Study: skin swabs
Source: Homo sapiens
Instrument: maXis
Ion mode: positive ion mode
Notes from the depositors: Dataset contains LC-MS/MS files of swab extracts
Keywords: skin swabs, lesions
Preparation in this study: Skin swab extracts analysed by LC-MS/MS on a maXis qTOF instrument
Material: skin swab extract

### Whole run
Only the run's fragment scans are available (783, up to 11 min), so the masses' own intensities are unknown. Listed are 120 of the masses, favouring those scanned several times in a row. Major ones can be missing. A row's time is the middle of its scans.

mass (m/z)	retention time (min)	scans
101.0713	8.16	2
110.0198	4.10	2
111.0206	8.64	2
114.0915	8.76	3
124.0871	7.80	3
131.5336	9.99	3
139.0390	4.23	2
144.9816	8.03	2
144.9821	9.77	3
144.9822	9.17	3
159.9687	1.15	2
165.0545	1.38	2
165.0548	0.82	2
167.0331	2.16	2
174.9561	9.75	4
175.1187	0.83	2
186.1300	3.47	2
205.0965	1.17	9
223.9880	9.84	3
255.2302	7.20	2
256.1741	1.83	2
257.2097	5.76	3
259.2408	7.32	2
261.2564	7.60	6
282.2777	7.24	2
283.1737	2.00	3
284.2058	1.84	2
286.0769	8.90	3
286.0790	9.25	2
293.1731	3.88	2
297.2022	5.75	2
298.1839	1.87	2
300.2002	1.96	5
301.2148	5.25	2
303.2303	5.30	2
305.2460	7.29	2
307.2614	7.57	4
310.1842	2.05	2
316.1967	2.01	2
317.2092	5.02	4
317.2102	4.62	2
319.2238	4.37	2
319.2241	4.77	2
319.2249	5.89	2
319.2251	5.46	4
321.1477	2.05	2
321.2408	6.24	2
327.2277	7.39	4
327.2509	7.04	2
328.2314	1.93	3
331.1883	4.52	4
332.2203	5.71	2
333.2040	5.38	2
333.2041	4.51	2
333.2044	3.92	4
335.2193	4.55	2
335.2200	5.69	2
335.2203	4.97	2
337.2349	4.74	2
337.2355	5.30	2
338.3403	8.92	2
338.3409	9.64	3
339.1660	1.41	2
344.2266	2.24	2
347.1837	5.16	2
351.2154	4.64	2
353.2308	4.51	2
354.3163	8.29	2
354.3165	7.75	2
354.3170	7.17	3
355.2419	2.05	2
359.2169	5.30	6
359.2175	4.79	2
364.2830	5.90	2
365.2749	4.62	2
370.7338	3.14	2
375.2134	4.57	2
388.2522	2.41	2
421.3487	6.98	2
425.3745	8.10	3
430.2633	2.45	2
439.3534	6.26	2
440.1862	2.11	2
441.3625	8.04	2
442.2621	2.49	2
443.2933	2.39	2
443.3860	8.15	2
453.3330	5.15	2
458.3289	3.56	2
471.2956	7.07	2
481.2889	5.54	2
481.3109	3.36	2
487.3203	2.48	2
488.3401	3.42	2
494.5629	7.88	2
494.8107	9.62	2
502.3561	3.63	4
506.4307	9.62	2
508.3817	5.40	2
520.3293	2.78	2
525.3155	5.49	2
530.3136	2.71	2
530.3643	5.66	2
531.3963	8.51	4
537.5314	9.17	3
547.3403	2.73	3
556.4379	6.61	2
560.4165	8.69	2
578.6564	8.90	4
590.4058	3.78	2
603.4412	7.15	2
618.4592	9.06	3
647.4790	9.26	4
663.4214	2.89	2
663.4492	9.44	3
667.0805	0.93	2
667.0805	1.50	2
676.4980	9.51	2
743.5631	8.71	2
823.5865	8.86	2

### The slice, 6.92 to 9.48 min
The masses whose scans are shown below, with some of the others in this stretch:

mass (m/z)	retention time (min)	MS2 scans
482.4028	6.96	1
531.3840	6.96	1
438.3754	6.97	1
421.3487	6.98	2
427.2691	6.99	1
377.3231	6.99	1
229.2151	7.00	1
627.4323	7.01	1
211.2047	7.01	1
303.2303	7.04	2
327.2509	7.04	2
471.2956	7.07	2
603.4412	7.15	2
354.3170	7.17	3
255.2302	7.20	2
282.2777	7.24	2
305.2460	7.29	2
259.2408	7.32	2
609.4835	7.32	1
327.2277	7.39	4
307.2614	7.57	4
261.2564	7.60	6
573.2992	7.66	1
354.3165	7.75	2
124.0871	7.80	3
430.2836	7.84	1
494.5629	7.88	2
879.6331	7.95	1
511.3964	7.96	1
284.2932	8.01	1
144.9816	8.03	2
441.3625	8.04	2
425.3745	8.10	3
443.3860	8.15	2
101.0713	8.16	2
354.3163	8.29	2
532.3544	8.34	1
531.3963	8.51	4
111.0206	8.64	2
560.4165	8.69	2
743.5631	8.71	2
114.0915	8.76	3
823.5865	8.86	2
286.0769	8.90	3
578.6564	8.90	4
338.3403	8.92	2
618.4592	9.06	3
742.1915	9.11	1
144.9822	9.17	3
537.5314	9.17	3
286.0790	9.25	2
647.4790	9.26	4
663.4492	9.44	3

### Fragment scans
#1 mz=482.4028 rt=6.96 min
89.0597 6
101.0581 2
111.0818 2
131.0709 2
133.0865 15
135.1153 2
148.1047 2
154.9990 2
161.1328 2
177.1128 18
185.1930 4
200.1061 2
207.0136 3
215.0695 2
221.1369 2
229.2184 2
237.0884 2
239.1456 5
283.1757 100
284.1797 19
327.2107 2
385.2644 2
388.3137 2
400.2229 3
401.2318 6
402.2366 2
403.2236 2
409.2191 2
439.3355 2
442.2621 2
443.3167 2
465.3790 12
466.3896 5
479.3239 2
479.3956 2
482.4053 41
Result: Ion C25H56NO7+, likely [M+NH4]+ of C25H52O7; structure open.
Peaks: m/z 283.1757 C12H27O7+; m/z 465.3790 C25H53O7+; m/z 482.4053 C25H56NO7+ precursor

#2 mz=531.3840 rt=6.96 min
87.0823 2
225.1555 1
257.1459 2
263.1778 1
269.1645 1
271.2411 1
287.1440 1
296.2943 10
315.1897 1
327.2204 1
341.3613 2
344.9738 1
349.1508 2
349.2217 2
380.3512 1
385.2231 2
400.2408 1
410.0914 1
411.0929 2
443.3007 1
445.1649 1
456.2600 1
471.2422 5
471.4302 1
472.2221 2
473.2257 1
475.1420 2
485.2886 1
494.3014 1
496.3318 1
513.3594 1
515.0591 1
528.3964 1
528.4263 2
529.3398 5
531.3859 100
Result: Ion formula probably C27H56NaO8+. This ion alone may not settle the call.

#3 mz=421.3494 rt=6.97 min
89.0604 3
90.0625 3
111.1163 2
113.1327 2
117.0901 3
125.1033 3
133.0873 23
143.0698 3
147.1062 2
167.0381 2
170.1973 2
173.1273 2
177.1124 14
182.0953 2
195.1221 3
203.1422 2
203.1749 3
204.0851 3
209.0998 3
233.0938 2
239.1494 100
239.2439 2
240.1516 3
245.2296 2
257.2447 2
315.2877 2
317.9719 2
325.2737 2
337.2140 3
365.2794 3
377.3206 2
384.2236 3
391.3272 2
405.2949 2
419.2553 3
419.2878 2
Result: Ion C23H49O6+, likely [M+H]+ of C23H48O6; structure open. Class: Organooxygen compounds.
Peaks: m/z 239.1494 C10H23O6+
Structure candidates for C23H48O6 [M+H]+, most likely first: CCCCCCCCCCCC(C)OCCOCCOCCOCCOCCO (in silico), p=0.08; 2-[2-[2-[2-(2-tridecoxyethoxy)ethoxy]ethoxy]ethoxy]ethanol, CCCCCCCCCCCCCOCCOCCOCCOCCOCCO, p=0.07; CCCCCCCCCC(CCC)OCCOCCOCCOCCOCCO, p=0.04; something else, p=0.81

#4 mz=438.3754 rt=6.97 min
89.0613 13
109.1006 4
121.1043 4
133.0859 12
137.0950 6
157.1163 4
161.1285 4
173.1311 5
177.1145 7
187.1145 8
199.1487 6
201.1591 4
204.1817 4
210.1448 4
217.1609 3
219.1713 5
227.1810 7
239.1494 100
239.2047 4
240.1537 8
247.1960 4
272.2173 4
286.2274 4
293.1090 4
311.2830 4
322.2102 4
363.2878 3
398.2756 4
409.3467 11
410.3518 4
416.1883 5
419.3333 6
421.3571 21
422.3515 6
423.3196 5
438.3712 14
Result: Appears at about the same time as scan 3, and together they fit one molecule, C23H48O6, as [M+H]+ there and [M+NH4]+ here. That would make the ion C23H52NO6+.
Peaks: m/z 137.0950 C9H13O+; m/z 173.1311 C13H17+; m/z 199.1487 C15H19+; m/z 227.1810 C17H23+; m/z 239.1494 C10H23O6+; m/z 422.3515 C22H48NO6+

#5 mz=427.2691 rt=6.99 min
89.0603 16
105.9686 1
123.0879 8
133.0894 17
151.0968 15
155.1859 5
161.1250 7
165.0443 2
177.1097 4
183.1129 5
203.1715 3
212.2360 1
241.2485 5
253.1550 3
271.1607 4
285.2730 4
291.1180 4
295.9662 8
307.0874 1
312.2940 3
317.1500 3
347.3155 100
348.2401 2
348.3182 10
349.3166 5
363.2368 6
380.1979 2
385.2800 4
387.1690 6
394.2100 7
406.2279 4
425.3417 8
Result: Tentatively 2-[2-(2-tetradecoxyethoxy)ethoxy]ethyl hydrogen sulfate, CCCCCCCCCCCCCCOCCOCCOCCOS(=O)(=O)O or a related isomer (C20H42O7S, [M+H]+). This scan alone may not settle the call.
Peaks: m/z 89.0603 C4H9O2+; m/z 151.0968 C6H15O4+; m/z 347.3155 C20H43O4+; m/z 363.2368 C18H35O7+

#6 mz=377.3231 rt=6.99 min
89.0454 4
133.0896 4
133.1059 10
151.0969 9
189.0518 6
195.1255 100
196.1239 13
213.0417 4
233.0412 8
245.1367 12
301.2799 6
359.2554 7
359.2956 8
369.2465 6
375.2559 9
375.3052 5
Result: Ion formula probably C21H45O5+. This scan alone may not settle the call. Some main peaks are unassigned, so the spectrum may be mixed.

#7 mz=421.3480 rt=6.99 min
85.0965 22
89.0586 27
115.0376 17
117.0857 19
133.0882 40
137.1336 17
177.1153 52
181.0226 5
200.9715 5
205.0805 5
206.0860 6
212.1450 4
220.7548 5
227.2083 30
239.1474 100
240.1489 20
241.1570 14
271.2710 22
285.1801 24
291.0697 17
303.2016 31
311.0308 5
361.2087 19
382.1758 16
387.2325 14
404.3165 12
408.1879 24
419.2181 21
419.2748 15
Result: Composition C23H49O6+; not identified further. This scan alone may not settle the call. Some main peaks are unassigned, so the spectrum may be mixed.

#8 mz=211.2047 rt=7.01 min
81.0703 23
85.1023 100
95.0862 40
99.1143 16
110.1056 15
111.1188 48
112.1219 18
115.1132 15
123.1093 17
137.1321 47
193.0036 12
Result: Ion formula probably C14H27O+.
Peaks: m/z 81.0703 C6H9+; m/z 85.1023 C6H13+; m/z 95.0862 C7H11+; m/z 115.1132 C7H15O+; m/z 137.1321 C10H17+
Structure candidates for C14H26O [M+H]+, most likely first: 5-(2-bicyclo[2.2.1]heptanyl)-2,4-dimethylpentan-1-ol, CC(CO)CC(C)CC1CC2CCC1C2, p=0.11; Sandalore, CC1=CCC(CCC(C)C(C)O)C1(C)C, p=0.03; something else, p=0.86

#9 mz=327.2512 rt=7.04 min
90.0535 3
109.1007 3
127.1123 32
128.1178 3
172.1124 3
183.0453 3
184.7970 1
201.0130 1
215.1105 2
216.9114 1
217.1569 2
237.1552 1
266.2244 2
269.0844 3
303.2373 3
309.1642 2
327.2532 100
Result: Ion formula probably C19H35O4+.
Peaks: m/z 109.1007 C8H13+; m/z 127.1123 C8H15O+; m/z 327.2532 C19H35O4+ precursor

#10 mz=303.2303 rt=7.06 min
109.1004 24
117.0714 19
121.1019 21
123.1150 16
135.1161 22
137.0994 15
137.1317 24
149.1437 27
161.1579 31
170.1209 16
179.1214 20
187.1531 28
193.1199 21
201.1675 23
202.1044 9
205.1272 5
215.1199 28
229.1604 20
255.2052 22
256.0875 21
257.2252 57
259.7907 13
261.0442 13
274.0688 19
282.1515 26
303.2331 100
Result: Ion C20H31O2+, likely [M+H]+ of C20H30O2; structure open.

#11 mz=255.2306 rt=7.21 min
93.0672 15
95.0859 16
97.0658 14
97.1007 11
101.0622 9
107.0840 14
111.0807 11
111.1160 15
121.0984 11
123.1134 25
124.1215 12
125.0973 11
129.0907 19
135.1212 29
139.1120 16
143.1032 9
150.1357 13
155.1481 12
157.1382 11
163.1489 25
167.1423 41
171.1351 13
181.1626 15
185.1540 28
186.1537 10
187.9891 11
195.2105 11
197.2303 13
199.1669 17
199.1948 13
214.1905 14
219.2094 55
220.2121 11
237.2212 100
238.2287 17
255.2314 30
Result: Composition C16H31O2+; not identified further. Class: Lactones.
Peaks: m/z 95.0859 C7H11+; m/z 97.0658 C6H9O+; m/z 97.1007 C7H13+; m/z 107.0840 C8H11+; m/z 111.0807 C7H11O+; m/z 111.1160 C8H15+; m/z 125.0973 C8H13O+; m/z 129.0907 C7H13O2+; m/z 139.1120 C9H15O+; m/z 167.1423 C11H19O+; m/z 185.1540 C11H21O2+; m/z 195.2105 C14H27+; m/z 199.1669 C12H23O2+; m/z 219.2094 C16H27+; m/z 237.2212 C16H29O+; m/z 255.2314 C16H31O2+ precursor

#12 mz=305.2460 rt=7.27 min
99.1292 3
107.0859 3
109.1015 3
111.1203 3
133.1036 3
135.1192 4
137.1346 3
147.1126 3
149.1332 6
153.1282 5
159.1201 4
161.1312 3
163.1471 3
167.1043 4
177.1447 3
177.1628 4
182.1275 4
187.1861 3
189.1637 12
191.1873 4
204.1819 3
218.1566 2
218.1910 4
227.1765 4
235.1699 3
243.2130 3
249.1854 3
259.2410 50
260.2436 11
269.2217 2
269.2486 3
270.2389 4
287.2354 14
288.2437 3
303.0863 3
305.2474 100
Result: Composition C20H33O2+; not identified further.
Peaks: m/z 107.0859 C8H11+; m/z 109.1015 C8H13+; m/z 149.1332 C11H17+; m/z 153.1282 C10H17O+; m/z 161.1312 C12H17+; m/z 163.1471 C12H19+; m/z 177.1628 C13H21+; m/z 189.1637 C14H21+; m/z 227.1765 C17H23+; m/z 235.1699 C15H23O2+; m/z 243.2130 C18H27+; m/z 249.1854 C16H25O2+; m/z 259.2410 C19H31+; m/z 287.2354 C20H31O+; m/z 305.2474 C20H33O2+ precursor

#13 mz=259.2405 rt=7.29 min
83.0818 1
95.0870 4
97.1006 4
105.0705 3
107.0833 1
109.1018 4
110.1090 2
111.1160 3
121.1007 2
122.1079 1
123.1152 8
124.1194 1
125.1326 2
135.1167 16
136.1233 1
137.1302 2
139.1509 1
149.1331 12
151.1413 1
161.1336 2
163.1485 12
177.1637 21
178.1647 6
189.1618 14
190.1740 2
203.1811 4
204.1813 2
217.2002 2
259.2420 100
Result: Composition C19H31+; not identified further.
Peaks: m/z 95.0870 C7H11+; m/z 97.1006 C7H13+; m/z 105.0705 C8H9+; m/z 109.1018 C8H13+; m/z 111.1160 C8H15+; m/z 121.1007 C9H13+; m/z 123.1152 C9H15+; m/z 125.1326 C9H17+; m/z 135.1167 C10H15+; m/z 149.1331 C11H17+; m/z 161.1336 C12H17+; m/z 163.1485 C12H19+; m/z 177.1637 C13H21+; m/z 189.1618 C14H21+; m/z 203.1811 C15H23+; m/z 259.2420 C19H31+ precursor

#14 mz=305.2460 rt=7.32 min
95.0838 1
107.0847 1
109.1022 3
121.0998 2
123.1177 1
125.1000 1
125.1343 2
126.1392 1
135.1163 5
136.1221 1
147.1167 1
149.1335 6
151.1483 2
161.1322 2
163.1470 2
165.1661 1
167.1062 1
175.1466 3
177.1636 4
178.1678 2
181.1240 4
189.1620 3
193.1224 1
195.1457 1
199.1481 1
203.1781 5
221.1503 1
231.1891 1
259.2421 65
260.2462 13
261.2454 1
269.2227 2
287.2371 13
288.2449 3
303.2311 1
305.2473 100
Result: Ion formula probably C20H33O2+.
Peaks: m/z 109.1022 C8H13+; m/z 135.1163 C10H15+; m/z 149.1335 C11H17+; m/z 177.1636 C13H21+; m/z 181.1240 C11H17O2+; m/z 189.1620 C14H21+; m/z 203.1781 C15H23+; m/z 259.2421 C19H31+; m/z 287.2371 C20H31O+; m/z 305.2473 C20H33O2+ precursor

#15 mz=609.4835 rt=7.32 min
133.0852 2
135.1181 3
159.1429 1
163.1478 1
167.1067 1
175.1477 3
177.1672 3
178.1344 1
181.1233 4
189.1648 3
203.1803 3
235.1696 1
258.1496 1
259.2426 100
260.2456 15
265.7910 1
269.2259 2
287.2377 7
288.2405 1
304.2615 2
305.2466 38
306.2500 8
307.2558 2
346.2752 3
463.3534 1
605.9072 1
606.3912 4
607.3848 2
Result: Composition C40H65O4+; not identified further.
Peaks: m/z 181.1233 C11H17O2+; m/z 259.2426 C19H31+; m/z 287.2377 C20H31O+; m/z 305.2466 C20H33O2+

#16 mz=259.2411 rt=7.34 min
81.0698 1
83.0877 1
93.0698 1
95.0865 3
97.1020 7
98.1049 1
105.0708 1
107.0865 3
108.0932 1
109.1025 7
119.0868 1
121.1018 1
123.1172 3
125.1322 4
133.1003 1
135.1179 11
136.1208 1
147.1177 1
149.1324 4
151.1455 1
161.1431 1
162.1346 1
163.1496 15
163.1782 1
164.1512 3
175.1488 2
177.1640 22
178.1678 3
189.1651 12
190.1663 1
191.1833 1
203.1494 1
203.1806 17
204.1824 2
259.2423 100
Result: Composition C19H31+; not identified further.
Peaks: m/z 93.0698 C7H9+; m/z 95.0865 C7H11+; m/z 97.1020 C7H13+; m/z 107.0865 C8H11+; m/z 109.1025 C8H13+; m/z 121.1018 C9H13+; m/z 123.1172 C9H15+; m/z 125.1322 C9H17+; m/z 133.1003 C10H13+; m/z 135.1179 C10H15+; m/z 147.1177 C11H15+; m/z 149.1324 C11H17+; m/z 163.1496 C12H19+; m/z 175.1488 C13H19+; m/z 177.1640 C13H21+; m/z 189.1651 C14H21+; m/z 203.1806 C15H23+; m/z 259.2423 C19H31+ precursor

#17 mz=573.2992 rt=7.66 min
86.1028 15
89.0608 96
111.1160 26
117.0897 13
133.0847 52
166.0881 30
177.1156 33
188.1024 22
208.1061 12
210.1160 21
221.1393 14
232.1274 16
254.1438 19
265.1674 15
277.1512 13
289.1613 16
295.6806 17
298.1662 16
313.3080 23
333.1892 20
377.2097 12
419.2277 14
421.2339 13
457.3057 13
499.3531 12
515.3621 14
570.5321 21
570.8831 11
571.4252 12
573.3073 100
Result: By mass alone: 111.1160 C8H15+, 89.0608 C4H9O2+. Often a marker: 89.0608 (polyethylene glycol unit); isomers are possible.

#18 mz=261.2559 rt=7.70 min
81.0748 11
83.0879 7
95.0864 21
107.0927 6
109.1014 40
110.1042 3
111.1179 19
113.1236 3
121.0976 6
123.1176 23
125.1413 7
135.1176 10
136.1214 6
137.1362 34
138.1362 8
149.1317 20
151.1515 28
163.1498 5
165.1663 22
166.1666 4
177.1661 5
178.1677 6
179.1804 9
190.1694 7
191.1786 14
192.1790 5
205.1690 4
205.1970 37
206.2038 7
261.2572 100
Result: Composition C19H33+; not identified further.
Peaks: m/z 95.0864 C7H11+; m/z 109.1014 C8H13+; m/z 111.1179 C8H15+; m/z 123.1176 C9H15+; m/z 135.1176 C10H15+; m/z 149.1317 C11H17+; m/z 163.1498 C12H19+; m/z 179.1804 C13H23+; m/z 191.1786 C14H23+; m/z 205.1970 C15H25+; m/z 261.2572 C19H33+ precursor

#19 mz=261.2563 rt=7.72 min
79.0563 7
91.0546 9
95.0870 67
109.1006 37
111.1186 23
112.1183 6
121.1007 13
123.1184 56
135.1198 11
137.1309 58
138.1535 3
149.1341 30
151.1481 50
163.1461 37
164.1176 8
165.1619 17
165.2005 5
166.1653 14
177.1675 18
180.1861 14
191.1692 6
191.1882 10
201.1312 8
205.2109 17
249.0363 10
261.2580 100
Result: Composition C19H33+; not identified further.
Peaks: m/z 91.0546 C7H7+; m/z 95.0870 C7H11+; m/z 109.1006 C8H13+; m/z 121.1007 C9H13+; m/z 123.1184 C9H15+; m/z 137.1309 C10H17+; m/z 149.1341 C11H17+; m/z 151.1481 C11H19+; m/z 163.1461 C12H19+; m/z 165.1619 C12H21+; m/z 261.2580 C19H33+ precursor

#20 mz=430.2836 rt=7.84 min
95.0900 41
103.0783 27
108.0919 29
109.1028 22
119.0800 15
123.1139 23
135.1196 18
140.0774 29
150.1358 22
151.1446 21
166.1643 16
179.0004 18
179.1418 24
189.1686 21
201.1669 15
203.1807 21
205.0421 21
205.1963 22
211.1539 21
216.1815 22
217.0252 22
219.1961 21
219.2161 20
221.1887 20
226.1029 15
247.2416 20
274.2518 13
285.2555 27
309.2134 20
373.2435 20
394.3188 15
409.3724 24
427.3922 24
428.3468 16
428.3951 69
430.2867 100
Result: By mass alone: 119.0800 C4H11N2O2+, 109.1028 C8H13+.

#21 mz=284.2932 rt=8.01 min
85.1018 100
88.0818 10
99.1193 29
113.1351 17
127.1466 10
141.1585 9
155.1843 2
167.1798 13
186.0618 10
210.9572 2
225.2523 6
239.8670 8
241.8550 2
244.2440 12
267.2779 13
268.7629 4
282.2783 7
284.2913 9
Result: Composition C18H38NO+; not identified further.
Peaks: m/z 85.1018 C6H13+; m/z 127.1466 C9H19+; m/z 167.1798 C12H23+; m/z 284.2913 C18H38NO+ precursor

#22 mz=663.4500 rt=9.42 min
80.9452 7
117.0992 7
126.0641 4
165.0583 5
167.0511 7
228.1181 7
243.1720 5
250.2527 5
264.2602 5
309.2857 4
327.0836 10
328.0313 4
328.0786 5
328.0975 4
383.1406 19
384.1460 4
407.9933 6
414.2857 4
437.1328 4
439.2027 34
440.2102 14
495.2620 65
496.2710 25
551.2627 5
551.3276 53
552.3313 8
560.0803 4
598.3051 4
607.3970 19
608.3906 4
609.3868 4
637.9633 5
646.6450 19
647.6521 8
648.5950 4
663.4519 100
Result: Composition C42H64O4P+; not identified further. Class: Organic phosphoric acids and derivatives.
Peaks: m/z 243.1720 C17H23O+; m/z 383.1406 C22H24O4P+; m/z 439.2027 C26H32O4P+; m/z 495.2620 C30H40O4P+; m/z 551.3276 C34H48O4P+; m/z 607.3970 C38H56O4P+; m/z 663.4519 C42H64O4P+ precursor

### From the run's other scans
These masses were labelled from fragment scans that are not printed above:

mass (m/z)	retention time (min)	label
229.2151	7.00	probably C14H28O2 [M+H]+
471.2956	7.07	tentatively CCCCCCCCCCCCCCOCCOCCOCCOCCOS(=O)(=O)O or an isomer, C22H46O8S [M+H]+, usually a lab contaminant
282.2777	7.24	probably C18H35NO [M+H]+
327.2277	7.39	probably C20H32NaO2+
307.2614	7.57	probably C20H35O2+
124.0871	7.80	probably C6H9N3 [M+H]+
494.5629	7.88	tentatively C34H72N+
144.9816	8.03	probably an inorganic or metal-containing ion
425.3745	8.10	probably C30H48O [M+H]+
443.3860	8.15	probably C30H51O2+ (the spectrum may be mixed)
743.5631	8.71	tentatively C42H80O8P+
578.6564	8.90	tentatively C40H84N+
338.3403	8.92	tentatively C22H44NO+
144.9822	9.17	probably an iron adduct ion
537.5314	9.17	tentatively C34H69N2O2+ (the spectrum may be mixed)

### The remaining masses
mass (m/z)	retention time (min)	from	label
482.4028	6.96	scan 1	probably C25H52O7 [M+NH4]+
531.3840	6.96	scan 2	tentatively C27H56NaO8+
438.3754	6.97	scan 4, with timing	probably [M+NH4]+ of the molecule that gives 421.3487 (C23H48O6)
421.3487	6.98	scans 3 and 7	probably C23H48O6 [M+H]+
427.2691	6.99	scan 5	tentatively 2-[2-(2-tetradecoxyethoxy)ethoxy]ethyl hydrogen sulfate or an isomer, C20H42O7S [M+H]+, usually a lab contaminant
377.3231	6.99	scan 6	tentatively C21H45O5+ (the spectrum may be mixed)
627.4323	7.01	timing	probably [2M+Na]+ of the molecule that gives 303.2303 (C20H30O2)
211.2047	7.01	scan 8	tentatively C14H27O+
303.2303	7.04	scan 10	probably C20H30O2 [M+H]+
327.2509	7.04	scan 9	tentatively C19H35O4+
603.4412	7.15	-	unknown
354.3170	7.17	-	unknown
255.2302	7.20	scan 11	C16H31O2+
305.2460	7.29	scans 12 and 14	C20H33O2+
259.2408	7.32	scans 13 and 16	C19H31+
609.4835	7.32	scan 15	C40H65O4+
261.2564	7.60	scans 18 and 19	C19H33+
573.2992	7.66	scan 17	unknown
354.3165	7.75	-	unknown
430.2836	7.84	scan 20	unknown
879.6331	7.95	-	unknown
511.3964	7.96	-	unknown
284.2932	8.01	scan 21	C18H38NO+
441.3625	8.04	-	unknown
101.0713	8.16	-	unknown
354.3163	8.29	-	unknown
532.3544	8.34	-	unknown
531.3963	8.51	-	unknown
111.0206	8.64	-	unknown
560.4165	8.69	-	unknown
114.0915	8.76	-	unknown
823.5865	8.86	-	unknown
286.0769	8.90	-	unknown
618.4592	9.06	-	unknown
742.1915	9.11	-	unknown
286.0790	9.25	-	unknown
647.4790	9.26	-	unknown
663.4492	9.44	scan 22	C42H64O4P+

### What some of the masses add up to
- At 6.98 min, 2 masses probably come from one molecule, C23H48O6: 421.3487 [M+H]+ and 438.3754 [M+NH4]+.
- At 7.04 min, 2 masses probably come from one molecule, C20H30O2: 303.2303 [M+H]+ and 627.4323 [2M+Na]+.